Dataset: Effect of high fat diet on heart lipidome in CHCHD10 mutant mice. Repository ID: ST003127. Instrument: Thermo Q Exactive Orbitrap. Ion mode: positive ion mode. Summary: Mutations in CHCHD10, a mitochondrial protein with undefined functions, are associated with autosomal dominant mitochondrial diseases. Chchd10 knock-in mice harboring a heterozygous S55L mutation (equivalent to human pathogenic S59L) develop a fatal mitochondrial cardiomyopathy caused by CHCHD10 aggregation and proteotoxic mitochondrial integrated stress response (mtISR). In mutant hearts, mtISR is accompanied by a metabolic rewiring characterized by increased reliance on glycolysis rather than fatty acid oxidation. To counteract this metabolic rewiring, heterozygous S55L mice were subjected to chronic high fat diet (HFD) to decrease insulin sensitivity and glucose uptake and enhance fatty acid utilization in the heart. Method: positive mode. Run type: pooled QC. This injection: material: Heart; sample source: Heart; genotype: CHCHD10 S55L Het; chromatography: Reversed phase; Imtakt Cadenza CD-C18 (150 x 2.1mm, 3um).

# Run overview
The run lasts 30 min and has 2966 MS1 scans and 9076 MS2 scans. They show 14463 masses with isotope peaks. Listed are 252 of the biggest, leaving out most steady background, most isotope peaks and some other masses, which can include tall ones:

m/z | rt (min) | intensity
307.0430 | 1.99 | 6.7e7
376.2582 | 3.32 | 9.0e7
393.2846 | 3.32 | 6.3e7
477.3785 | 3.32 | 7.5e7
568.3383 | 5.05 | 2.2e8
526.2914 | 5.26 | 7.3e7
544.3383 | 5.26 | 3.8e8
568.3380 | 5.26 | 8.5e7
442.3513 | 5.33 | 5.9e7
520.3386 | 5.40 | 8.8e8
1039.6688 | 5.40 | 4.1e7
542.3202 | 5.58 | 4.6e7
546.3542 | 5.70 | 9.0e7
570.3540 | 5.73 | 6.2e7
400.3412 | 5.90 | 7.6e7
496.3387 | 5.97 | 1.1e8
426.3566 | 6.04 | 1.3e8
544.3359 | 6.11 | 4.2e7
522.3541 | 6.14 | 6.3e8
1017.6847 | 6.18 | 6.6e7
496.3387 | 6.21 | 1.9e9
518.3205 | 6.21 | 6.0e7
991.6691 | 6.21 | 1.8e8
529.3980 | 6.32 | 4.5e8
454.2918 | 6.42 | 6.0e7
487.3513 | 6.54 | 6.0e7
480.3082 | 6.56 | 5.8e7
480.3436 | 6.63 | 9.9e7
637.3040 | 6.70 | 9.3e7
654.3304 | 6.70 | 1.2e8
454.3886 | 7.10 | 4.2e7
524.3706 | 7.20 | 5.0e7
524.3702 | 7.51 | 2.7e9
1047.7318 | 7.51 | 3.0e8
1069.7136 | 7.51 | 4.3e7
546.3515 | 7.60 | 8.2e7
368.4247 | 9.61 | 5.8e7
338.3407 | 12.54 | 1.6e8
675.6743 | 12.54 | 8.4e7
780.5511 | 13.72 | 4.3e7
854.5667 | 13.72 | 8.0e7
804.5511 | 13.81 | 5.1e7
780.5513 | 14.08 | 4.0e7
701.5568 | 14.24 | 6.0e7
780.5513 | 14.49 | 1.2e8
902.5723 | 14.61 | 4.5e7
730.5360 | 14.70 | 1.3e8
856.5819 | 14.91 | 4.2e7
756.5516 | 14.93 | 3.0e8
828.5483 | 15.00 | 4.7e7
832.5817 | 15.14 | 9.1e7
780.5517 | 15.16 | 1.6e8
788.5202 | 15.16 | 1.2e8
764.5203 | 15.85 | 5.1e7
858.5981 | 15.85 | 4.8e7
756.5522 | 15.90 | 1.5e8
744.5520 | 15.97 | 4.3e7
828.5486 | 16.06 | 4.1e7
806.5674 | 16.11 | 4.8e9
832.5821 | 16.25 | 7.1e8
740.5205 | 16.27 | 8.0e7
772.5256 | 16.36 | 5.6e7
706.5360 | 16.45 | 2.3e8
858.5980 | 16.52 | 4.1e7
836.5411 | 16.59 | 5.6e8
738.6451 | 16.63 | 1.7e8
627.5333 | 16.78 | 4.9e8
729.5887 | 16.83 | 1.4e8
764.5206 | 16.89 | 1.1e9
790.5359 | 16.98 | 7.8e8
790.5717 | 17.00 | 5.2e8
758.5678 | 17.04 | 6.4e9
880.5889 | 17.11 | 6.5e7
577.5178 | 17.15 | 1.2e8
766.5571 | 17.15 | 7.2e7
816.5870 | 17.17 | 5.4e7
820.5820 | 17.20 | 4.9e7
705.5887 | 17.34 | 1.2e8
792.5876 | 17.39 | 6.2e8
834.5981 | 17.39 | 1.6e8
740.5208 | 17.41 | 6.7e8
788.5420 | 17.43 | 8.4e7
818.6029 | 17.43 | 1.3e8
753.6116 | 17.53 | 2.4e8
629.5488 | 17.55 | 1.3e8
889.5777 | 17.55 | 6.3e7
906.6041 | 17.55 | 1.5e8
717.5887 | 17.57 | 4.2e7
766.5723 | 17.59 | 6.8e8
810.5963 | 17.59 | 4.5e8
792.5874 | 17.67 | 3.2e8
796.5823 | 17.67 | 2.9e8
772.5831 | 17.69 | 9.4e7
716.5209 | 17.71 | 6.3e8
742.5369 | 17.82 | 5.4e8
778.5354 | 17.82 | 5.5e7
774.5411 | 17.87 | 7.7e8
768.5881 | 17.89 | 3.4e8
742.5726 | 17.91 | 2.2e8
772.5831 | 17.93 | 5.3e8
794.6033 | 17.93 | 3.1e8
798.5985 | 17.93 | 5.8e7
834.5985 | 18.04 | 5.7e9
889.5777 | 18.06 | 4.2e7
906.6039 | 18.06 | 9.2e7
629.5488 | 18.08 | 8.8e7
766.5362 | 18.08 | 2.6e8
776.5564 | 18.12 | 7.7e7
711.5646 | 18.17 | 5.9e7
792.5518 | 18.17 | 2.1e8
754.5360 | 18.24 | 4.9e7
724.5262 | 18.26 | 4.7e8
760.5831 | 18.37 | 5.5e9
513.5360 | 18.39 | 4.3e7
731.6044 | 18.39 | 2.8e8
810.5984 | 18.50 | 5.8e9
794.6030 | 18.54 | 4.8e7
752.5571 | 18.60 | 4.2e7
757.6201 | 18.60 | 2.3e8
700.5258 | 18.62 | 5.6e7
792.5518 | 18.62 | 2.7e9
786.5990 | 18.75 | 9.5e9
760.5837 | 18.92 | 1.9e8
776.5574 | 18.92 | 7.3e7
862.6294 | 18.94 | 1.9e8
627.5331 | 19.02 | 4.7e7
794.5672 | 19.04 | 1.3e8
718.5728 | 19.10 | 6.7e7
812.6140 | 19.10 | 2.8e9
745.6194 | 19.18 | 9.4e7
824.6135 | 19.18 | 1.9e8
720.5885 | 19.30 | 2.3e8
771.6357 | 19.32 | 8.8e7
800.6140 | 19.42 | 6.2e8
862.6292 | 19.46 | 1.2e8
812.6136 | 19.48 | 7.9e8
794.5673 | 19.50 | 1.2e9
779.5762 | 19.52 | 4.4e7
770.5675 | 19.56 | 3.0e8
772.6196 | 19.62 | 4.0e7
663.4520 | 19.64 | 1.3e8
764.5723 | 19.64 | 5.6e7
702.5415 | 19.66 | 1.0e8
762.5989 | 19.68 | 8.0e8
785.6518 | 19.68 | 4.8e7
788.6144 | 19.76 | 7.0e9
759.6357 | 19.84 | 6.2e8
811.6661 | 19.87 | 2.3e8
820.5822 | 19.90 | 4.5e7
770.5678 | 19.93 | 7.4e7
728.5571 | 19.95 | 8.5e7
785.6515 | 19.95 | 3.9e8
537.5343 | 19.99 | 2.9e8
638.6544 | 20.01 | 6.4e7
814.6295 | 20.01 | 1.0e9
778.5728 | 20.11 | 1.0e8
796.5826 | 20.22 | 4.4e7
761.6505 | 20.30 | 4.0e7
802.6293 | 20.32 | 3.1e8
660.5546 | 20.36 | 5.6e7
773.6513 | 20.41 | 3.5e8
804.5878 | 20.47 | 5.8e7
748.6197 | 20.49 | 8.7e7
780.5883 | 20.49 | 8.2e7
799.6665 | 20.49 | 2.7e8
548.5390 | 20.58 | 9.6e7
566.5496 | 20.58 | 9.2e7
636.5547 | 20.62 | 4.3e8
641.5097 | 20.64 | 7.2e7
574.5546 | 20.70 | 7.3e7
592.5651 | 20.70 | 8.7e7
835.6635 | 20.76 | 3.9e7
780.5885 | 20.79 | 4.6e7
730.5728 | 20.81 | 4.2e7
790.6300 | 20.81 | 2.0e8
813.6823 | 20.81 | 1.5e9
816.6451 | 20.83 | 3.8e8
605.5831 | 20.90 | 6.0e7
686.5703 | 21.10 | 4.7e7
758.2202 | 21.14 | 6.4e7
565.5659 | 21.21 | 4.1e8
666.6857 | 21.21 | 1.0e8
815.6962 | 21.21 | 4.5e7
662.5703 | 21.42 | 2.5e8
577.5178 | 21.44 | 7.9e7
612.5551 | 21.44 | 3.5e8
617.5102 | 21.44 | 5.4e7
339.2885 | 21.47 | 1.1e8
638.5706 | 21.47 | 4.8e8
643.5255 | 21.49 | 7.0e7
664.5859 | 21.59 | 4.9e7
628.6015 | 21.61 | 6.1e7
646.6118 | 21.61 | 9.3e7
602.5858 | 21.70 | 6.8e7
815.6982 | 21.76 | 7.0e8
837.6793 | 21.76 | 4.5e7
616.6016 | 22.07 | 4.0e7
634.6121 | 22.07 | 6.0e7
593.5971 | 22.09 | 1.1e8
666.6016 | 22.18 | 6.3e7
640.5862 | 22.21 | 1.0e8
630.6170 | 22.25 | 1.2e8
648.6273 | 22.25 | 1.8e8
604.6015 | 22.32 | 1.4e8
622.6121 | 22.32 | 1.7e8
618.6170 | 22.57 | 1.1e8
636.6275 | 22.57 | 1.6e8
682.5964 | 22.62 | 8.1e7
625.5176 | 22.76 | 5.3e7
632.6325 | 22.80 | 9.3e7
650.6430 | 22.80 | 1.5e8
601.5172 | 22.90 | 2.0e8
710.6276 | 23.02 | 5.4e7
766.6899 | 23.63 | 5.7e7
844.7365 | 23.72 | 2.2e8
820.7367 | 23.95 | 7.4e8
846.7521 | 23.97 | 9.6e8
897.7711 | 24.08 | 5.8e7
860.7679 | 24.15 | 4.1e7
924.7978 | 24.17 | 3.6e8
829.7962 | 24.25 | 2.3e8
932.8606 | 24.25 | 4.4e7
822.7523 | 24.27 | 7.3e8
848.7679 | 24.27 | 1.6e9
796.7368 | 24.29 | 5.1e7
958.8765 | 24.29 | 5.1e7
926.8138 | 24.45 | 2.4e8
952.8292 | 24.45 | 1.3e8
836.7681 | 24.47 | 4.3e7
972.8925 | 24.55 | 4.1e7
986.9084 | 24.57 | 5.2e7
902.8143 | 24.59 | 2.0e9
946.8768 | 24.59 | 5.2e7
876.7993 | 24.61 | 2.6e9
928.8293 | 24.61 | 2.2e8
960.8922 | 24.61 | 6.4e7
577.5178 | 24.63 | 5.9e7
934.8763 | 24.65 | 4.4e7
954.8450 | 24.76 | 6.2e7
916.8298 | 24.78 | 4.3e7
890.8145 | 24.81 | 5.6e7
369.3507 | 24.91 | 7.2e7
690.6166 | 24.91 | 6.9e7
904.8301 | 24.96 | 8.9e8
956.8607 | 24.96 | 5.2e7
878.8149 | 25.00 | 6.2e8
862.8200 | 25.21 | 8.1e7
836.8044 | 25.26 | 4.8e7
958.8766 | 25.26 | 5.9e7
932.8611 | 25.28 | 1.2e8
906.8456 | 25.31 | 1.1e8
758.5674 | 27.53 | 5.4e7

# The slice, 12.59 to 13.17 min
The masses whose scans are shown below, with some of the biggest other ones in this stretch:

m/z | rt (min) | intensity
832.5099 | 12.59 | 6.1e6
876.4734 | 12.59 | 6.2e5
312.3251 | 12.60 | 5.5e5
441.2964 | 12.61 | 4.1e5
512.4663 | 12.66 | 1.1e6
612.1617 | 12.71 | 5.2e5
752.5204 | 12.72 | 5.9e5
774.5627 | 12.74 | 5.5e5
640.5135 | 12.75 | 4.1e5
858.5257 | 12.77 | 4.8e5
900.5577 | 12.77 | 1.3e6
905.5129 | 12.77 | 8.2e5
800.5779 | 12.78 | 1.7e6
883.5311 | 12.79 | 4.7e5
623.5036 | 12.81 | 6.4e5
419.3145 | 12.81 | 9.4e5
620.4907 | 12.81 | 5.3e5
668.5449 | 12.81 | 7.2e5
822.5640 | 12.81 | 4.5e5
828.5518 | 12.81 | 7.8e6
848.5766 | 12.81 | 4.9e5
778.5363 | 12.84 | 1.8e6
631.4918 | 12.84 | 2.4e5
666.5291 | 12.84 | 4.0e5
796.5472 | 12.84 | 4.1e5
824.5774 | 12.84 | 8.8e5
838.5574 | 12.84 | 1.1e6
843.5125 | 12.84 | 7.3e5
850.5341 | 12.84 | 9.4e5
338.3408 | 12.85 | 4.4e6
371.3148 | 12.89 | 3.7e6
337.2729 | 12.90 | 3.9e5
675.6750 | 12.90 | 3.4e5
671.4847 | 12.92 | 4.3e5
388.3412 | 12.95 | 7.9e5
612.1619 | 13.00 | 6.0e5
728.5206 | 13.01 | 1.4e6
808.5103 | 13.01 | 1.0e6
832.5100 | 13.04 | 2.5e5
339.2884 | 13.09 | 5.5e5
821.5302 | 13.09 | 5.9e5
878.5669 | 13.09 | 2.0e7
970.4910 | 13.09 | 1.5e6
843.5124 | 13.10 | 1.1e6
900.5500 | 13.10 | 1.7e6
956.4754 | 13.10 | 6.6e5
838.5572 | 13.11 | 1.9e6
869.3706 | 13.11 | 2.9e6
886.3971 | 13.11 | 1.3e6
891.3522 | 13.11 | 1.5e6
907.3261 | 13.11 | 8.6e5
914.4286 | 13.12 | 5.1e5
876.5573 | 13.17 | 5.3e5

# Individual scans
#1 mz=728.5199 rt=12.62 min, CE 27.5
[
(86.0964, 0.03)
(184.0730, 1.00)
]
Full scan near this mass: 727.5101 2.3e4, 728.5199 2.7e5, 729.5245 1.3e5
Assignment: PC 32:3, C40H74NO8P, [M+H]+; phosphatidylcholine by its class-specific fragments.

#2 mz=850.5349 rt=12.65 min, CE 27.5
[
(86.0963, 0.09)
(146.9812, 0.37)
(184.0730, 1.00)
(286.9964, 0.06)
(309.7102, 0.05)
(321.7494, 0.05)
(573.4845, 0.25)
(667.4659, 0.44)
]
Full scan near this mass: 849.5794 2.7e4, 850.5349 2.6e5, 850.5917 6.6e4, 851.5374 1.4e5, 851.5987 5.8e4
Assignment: The ion is C48H78NNaO8P+.
Annotated peaks:
  86.0963 = C5H12N+
  146.9812 = C2H5NaO4P+
  573.4845 = C35H66NaO4+
  667.4659 = C36H69NaO7P+

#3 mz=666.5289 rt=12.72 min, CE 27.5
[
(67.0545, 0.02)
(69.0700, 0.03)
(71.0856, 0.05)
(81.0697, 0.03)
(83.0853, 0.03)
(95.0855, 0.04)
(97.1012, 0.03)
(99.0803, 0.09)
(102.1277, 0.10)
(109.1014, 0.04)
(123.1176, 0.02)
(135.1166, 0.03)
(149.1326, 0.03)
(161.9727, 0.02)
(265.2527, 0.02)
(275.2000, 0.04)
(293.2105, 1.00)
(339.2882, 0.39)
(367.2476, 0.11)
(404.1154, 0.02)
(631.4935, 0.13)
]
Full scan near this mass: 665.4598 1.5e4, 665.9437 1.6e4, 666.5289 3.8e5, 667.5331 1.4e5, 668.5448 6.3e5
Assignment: The ion is C39H72NO7+.
Annotated peaks:
  71.0856 = C5H11+
  95.0855 = C7H11+
  99.0803 = C6H11O+
  275.2000 = C18H27O2+
  293.2105 = C18H29O3+
  339.2882 = C21H39O3+
  367.2476 = C21H35O5+
  631.4935 = C39H67O6+ (loss of H2O + NH3)

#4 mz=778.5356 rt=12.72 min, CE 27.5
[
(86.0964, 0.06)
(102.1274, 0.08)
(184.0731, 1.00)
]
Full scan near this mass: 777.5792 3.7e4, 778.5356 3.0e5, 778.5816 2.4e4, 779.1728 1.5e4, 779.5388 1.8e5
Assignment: PC 36:6, C44H76NO8P, [M+H]+; phosphatidylcholine by its class-specific fragments. Sum composition; the individual chains are not resolved.
Annotated peaks:
  86.0964 = C5H12N+
  102.1274 = C6H16N+

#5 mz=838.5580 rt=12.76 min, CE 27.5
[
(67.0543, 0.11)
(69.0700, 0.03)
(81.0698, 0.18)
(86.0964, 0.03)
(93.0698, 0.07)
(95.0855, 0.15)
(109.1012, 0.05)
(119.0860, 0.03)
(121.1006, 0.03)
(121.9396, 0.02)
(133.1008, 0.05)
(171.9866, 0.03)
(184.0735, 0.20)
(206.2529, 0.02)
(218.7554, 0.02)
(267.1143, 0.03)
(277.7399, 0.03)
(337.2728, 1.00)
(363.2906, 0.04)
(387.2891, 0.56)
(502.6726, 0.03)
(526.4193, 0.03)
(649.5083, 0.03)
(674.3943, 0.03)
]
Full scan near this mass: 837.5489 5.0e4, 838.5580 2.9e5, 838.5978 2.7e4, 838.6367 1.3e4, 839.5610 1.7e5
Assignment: The ion is C46H81NO10P+.
Annotated peaks:
  67.0543 = C5H7+
  81.0698 = C6H9+
  93.0698 = C7H9+
  95.0855 = C7H11+
  109.1012 = C8H13+
  133.1008 = C10H13+
  337.2728 = C21H37O3+
  387.2891 = C25H39O3+

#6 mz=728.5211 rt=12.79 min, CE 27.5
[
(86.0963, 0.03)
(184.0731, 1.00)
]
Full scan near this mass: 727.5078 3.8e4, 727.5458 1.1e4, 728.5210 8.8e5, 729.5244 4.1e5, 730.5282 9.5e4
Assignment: [M+H]+ of PC 32:3, C40H74NO8P.

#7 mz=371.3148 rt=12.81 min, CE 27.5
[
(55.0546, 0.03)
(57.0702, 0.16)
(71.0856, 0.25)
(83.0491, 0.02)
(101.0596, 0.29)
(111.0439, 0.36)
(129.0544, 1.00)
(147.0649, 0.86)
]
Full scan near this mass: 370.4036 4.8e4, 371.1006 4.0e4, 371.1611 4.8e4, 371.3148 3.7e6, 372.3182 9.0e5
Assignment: Di(2-ethylhexyl) adipate, C22H42O4, [M+H]+, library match (level 2). SMILES CCCCC(CC)COC(=O)CCCCC(=O)OCC(CC)CCCC.
Annotated peaks:
  55.0546 = C4H7+
  57.0702 = C4H9+ from *CCCC
  71.0856 = C5H11+
  101.0596 = C5H9O2+
  111.0439 = C6H7O2+
  129.0544 = C6H9O3+
  147.0649 = C6H11O4+

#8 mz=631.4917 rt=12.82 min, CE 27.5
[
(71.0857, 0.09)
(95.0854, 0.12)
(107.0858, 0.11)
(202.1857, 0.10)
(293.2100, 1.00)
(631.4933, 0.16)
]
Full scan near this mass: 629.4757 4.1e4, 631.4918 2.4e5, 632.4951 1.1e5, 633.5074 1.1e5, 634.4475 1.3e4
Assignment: Elutes with scan 3, and together they fit one molecule, C39H68O7, as [M+NH4]+ there and [M+H-H2O]+ here. Going by this scan only: Formula candidates: C39H67O6+, score 0.88. Top candidate: [M+H]+ of C39H66O6. If C39H67O6+: assigned ions: 293.2100 C18H29O3+, 107.0858 C8H11+, 95.0854 C7H11+, 71.0857 C5H11+.

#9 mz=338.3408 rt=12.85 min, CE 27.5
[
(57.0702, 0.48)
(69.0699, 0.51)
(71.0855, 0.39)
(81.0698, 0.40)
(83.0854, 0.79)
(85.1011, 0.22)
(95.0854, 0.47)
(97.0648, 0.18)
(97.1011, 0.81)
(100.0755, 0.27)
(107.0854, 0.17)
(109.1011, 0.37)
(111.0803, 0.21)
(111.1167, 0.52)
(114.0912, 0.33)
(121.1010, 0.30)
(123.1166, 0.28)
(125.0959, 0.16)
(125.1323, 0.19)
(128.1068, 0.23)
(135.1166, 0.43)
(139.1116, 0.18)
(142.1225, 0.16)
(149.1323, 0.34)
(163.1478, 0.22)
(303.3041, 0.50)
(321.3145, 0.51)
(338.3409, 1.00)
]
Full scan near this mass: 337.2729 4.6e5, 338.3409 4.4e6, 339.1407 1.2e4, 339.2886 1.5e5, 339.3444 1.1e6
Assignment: The ion is C22H44NO+. Likely class: Fatty Acyls. Possibly formed in the source.
Annotated peaks:
  57.0702 = C4H9+
  69.0699 = C5H9+
  71.0855 = C5H11+
  81.0698 = C6H9+
  83.0854 = C6H11+
  85.1011 = C6H13+
  95.0854 = C7H11+
  97.0648 = C6H9O+
  97.1011 = C7H13+
  100.0755 = C5H10NO+
  107.0854 = C8H11+
  109.1011 = C8H13+
  111.0803 = C7H11O+
  111.1167 = C8H15+
  114.0912 = C6H12NO+
  121.1010 = C9H13+
  123.1166 = C9H15+
  125.0959 = C8H13O+
  125.1323 = C9H17+
  128.1068 = C7H14NO+
  135.1166 = C10H15+
  139.1116 = C9H15O+
  142.1225 = C8H16NO+
  149.1323 = C11H17+
  163.1478 = C12H19+
  303.3041 = C22H39+ (loss of H2O + NH3)
  321.3145 = C22H41O+ (loss of NH3)
  338.3409 = C22H44NO+ precursor

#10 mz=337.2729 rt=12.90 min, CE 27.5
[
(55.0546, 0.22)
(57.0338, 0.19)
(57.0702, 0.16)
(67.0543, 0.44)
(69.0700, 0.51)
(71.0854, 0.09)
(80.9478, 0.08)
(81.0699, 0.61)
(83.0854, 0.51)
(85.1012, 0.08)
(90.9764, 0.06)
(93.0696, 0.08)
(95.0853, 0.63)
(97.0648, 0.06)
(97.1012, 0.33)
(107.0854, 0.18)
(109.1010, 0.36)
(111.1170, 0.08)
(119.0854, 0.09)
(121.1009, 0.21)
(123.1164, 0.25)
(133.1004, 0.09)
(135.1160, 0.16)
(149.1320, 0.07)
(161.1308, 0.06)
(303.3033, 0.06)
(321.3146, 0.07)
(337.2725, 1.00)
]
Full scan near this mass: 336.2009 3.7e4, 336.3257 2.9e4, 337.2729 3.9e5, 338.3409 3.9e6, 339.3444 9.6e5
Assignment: The ion is C21H37O3+. Possibly formed in the source.
Annotated peaks:
  55.0546 = C4H7+
  57.0338 = C3H5O+
  57.0702 = C4H9+
  67.0543 = C5H7+
  69.0700 = C5H9+
  71.0854 = C5H11+
  81.0699 = C6H9+
  83.0854 = C6H11+
  85.1012 = C6H13+
  93.0696 = C7H9+
  95.0853 = C7H11+
  97.0648 = C6H9O+
  97.1012 = C7H13+
  107.0854 = C8H11+
  109.1010 = C8H13+
  111.1170 = C8H15+
  119.0854 = C9H11+
  121.1009 = C9H13+
  123.1164 = C9H15+
  133.1004 = C10H13+
  135.1160 = C10H15+
  149.1320 = C11H17+
  337.2725 = C21H37O3+ precursor

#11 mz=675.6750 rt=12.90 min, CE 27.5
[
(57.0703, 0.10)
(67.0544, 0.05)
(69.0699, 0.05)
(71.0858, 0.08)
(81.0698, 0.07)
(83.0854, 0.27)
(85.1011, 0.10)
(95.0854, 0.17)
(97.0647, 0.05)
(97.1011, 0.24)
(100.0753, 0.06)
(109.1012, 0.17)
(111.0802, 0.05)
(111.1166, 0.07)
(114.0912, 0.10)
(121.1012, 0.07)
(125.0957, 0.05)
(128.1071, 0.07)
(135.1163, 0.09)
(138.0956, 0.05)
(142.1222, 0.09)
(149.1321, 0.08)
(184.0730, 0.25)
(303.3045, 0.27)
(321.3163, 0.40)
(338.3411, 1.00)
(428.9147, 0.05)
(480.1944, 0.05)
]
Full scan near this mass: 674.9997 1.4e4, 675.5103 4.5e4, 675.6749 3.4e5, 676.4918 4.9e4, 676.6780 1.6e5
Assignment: The ion is C44H87N2O2+.
Annotated peaks:
  57.0703 = C4H9+
  67.0544 = C5H7+
  69.0699 = C5H9+
  71.0858 = C5H11+
  81.0698 = C6H9+
  83.0854 = C6H11+
  85.1011 = C6H13+
  95.0854 = C7H11+
  97.0647 = C6H9O+
  97.1011 = C7H13+
  100.0753 = C5H10NO+
  109.1012 = C8H13+
  111.0802 = C7H11O+
  111.1166 = C8H15+
  114.0912 = C6H12NO+
  121.1012 = C9H13+
  125.0957 = C8H13O+
  128.1071 = C7H14NO+
  135.1163 = C10H15+
  142.1222 = C8H16NO+
  149.1321 = C11H17+
  303.3045 = C22H39+
  338.3411 = C22H44NO+

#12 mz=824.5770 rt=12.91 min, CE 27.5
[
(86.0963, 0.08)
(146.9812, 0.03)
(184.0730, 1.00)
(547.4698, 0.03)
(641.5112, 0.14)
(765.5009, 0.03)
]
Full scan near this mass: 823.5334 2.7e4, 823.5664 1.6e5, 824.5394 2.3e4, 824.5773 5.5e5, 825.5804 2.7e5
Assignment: Probably PC 38:5;O, C46H82NO9P, as [M+H]+.
Annotated peaks:
  86.0963 = C5H12N+

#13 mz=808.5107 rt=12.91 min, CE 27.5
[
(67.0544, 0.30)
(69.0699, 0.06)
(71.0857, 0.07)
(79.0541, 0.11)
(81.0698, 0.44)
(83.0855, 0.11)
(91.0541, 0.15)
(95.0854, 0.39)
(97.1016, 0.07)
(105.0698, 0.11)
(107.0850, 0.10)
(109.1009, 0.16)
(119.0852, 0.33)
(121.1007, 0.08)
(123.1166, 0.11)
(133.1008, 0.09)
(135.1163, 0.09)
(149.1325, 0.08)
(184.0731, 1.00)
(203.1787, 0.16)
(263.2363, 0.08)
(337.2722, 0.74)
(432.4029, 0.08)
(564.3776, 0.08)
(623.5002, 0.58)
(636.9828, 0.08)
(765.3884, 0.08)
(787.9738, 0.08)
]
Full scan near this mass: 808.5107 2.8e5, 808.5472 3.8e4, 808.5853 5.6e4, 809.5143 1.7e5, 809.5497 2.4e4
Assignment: Level 3: PS 38:6 | C44H74NO10P | [M+H]+.
Annotated peaks:
  67.0544 = C5H7+
  69.0699 = C5H9+
  71.0857 = C5H11+
  79.0541 = C6H7+
  81.0698 = C6H9+
  83.0855 = C6H11+
  91.0541 = C7H7+
  95.0854 = C7H11+
  97.1016 = C7H13+
  105.0698 = C8H9+
  107.0850 = C8H11+
  109.1009 = C8H13+
  119.0852 = C9H11+
  121.1007 = C9H13+
  123.1166 = C9H15+
  133.1008 = C10H13+
  135.1163 = C10H15+
  149.1325 = C11H17+
  203.1787 = C15H23+
  263.2363 = C18H31O+
  337.2722 = C21H37O3+
  432.4029 = C25H54NO4+

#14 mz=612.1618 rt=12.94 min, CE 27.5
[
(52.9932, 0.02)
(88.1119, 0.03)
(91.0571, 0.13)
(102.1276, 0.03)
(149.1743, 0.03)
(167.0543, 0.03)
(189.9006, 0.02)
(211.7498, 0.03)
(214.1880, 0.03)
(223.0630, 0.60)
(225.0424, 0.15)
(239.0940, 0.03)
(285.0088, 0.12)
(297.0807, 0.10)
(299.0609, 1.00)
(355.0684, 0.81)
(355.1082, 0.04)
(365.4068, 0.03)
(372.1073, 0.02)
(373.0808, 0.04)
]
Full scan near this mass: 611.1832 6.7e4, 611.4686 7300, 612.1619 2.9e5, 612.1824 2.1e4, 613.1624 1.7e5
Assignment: Reads as siloxane background ion.

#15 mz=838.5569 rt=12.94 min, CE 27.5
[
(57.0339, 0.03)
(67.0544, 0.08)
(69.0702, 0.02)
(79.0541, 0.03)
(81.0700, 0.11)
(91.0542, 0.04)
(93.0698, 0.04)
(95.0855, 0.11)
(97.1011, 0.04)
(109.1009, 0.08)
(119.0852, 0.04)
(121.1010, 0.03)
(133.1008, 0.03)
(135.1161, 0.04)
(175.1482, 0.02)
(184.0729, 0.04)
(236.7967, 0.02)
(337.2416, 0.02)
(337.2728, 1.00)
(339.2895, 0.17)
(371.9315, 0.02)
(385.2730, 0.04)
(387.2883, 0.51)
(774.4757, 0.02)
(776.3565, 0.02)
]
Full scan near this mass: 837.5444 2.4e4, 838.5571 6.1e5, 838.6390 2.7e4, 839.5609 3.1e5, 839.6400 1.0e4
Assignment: The ion is C46H81NO10P+. Likely class: Glycerophospholipids.
Annotated peaks:
  67.0544 = C5H7+
  81.0700 = C6H9+
  95.0855 = C7H11+
  109.1009 = C8H13+
  337.2728 = C21H37O3+
  339.2895 = C21H39O3+
  387.2883 = C25H39O3+

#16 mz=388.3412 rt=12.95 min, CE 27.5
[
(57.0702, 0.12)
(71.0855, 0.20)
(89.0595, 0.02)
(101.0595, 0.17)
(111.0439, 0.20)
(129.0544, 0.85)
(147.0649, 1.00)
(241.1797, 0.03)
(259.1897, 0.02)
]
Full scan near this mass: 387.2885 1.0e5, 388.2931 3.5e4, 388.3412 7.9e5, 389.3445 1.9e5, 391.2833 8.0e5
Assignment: The ion is C22H46NO4+. Likely class: Fatty Acyls.
Annotated peaks:
  57.0702 = C4H9+
  71.0855 = C5H11+
  101.0595 = C5H9O2+
  111.0439 = C6H7O2+
  129.0544 = C6H9O3+
  147.0649 = C6H11O4+

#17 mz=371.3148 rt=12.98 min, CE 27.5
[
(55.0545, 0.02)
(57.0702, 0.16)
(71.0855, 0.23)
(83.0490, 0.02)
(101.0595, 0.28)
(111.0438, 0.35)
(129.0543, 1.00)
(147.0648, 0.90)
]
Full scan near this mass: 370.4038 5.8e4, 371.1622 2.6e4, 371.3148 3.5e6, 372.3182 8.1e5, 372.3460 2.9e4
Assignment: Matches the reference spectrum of Di(2-ethylhexyl) adipate. Formula C22H42O4, ion [M+H]+, structure CCCCC(CC)COC(=O)CCCCC(=O)OCC(CC)CCCC. Class: Lipids and lipid-like molecules / Fatty Acyls.
Annotated peaks:
  55.0545 = C4H7+
  57.0702 = C4H9+ from *CCCC
  71.0855 = C5H11+
  101.0595 = C5H9O2+
  111.0438 = C6H7O2+
  129.0543 = C6H9O3+
  147.0648 = C6H11O4+

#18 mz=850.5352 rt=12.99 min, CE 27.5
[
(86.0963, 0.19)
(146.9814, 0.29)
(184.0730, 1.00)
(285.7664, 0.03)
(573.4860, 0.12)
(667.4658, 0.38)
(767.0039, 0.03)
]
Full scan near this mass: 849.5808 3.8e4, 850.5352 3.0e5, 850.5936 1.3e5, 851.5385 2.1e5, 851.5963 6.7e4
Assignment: The ion is C48H78NNaO8P+. Likely class: Glycerophospholipids.
Annotated peaks:
  86.0963 = C5H12N+
  146.9814 = C2H5NaO4P+
  667.4658 = C36H69NaO7P+

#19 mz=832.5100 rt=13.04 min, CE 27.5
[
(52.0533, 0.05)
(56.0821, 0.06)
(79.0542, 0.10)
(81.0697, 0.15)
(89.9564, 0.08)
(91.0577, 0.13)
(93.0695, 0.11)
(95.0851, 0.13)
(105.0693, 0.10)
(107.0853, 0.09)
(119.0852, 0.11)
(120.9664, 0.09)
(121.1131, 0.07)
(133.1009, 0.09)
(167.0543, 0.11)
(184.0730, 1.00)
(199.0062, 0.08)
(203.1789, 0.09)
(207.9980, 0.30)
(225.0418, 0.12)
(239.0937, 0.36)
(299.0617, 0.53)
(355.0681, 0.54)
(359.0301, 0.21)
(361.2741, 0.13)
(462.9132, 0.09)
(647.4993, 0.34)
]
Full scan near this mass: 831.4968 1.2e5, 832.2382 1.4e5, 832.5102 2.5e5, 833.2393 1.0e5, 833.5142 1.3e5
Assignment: [M+H]+ of PS 40:8, C46H74NO10P.
Annotated peaks:
  79.0542 = C6H7+
  81.0697 = C6H9+
  93.0695 = C7H9+
  95.0851 = C7H11+
  105.0693 = C8H9+
  107.0853 = C8H11+
  119.0852 = C9H11+
  133.1009 = C10H13+
  167.0543 = C5H11O6+
  203.1789 = C15H23+
  225.0418 = C13H7NO3+•
  239.0937 = C15H13NO2+•
  355.0681 = C18H13NO7+•
  359.0301 = C17H12O7P+
  361.2741 = C23H37O3+

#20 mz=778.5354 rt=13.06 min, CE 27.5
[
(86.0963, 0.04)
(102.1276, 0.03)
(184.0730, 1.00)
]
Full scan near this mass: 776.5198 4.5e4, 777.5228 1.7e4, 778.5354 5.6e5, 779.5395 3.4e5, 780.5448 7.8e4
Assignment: The ion is C44H77NO8P+.

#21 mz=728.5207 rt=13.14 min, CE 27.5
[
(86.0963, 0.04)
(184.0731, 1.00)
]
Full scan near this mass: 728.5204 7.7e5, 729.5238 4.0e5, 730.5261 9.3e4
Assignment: [M+H]+ of PC 32:3, C40H74NO8P.

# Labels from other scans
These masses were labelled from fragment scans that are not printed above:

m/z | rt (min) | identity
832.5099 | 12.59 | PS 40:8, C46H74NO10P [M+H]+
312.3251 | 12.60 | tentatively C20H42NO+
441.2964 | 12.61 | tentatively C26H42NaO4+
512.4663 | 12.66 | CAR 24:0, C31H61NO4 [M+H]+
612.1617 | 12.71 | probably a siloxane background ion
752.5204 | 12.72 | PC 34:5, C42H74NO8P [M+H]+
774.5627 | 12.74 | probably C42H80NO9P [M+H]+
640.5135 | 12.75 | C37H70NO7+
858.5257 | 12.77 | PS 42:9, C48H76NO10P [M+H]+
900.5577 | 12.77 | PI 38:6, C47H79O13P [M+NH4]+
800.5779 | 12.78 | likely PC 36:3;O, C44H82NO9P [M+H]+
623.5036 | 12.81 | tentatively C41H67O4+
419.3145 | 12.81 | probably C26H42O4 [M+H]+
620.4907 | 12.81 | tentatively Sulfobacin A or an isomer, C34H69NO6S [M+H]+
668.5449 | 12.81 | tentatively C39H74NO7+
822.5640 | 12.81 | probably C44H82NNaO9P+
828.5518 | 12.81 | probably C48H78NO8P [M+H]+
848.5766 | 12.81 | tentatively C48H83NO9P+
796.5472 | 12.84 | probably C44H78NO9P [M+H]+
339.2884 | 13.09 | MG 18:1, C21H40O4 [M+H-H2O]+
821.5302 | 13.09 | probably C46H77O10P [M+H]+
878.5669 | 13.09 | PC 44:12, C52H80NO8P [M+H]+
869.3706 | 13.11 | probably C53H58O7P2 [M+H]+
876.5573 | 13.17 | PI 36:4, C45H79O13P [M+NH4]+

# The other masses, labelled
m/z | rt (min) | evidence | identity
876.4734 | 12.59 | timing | probably [M+2Na-H]+ of the molecule that gives 832.5099 (PS 40:8)
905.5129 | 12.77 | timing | probably [M+Na]+ of the molecule that gives 900.5577 (PI 38:6)
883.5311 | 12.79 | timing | probably [M+H]+ of the molecule that gives 900.5577 (PI 38:6)
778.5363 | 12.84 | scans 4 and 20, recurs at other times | PC 36:6, C44H76NO8P [M+H]+ (perhaps background, or a peak's tail)
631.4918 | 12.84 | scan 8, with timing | probably [M+H-H2O]+ of the molecule that gives 666.5291 (C39H68O7)
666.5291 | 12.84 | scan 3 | C39H72NO7+, which with 671.4847 and 631.4918 fits [M+NH4]+ of C39H68O7
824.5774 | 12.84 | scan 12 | likely PC 38:5;O, C46H82NO9P [M+H]+
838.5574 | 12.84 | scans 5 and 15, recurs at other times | C46H81NO10P+ (perhaps background, or a peak's tail)
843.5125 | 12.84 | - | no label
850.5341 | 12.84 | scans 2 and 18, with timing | probably [M+Na]+ of the molecule that gives 828.5518 (C48H78NO8P)
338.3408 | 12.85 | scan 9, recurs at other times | C22H44NO+ (perhaps background, or a peak's tail)
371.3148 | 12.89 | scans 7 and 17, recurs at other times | putatively Di(2-ethylhexyl) adipate, C22H42O4 [M+H]+, usually a lab contaminant (perhaps background, or a peak's tail)
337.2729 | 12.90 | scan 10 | C21H37O3+
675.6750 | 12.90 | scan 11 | C44H87N2O2+
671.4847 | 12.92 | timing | probably [M+Na]+ of the molecule that gives 666.5291 (C39H68O7)
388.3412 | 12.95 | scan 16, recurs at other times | C22H46NO4+ (perhaps background, or a peak's tail)
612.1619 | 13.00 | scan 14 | probably a siloxane background ion
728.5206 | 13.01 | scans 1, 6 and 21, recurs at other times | PC 32:3, C40H74NO8P [M+H]+ (perhaps background, or a peak's tail)
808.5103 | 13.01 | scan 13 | PS 38:6, C44H74NO10P [M+H]+
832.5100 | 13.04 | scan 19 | PS 40:8, C46H74NO10P [M+H]+
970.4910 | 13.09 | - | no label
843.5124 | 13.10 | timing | probably [M+Na]+ of the molecule that gives 821.5302 (C46H77O10P)
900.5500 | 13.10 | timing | probably [M+Na]+ of the molecule that gives 878.5669 (PC 44:12)
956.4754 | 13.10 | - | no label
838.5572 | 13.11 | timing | probably [M+NH4]+ of the molecule that gives 821.5302 (C46H77O10P)
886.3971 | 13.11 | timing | probably [M+NH4]+ of the molecule that gives 869.3706 (C53H58O7P2)
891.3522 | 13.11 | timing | probably [M+Na]+ of the molecule that gives 869.3706 (C53H58O7P2)
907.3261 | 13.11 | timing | probably [M+K]+ of the molecule that gives 869.3706 (C53H58O7P2)
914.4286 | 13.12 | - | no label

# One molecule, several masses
- At 12.59 min, 2 masses probably come from one molecule, PS 40:8 (C46H74NO10P): 832.5099 [M+H]+ and 876.4734 [M+2Na-H]+.
- At 12.77 min, 3 masses probably come from one molecule, PI 38:6 (C47H79O13P): 900.5577 [M+NH4]+, 883.5311 [M+H]+ and 905.5129 [M+Na]+.
- At 12.81 min, 2 masses probably come from one molecule, C48H78NO8P: 828.5518 [M+H]+ and 850.5341 [M+Na]+.
- At 12.84 min, 3 masses probably come from one molecule, C39H68O7: 666.5291 [M+NH4]+, 671.4847 [M+Na]+ and 631.4918 [M+H-H2O]+.
- At 13.09 min, 2 masses probably come from one molecule, PC 44:12 (C52H80NO8P): 878.5669 [M+H]+ and 900.5500 [M+Na]+.
- At 13.09 min, 3 masses probably come from one molecule, C46H77O10P: 821.5302 [M+H]+, 843.5124 [M+Na]+ and 838.5572 [M+NH4]+.
- At 13.11 min, 4 masses probably come from one molecule, C53H58O7P2: 869.3706 [M+H]+, 891.3522 [M+Na]+, 886.3971 [M+NH4]+ and 907.3261 [M+K]+.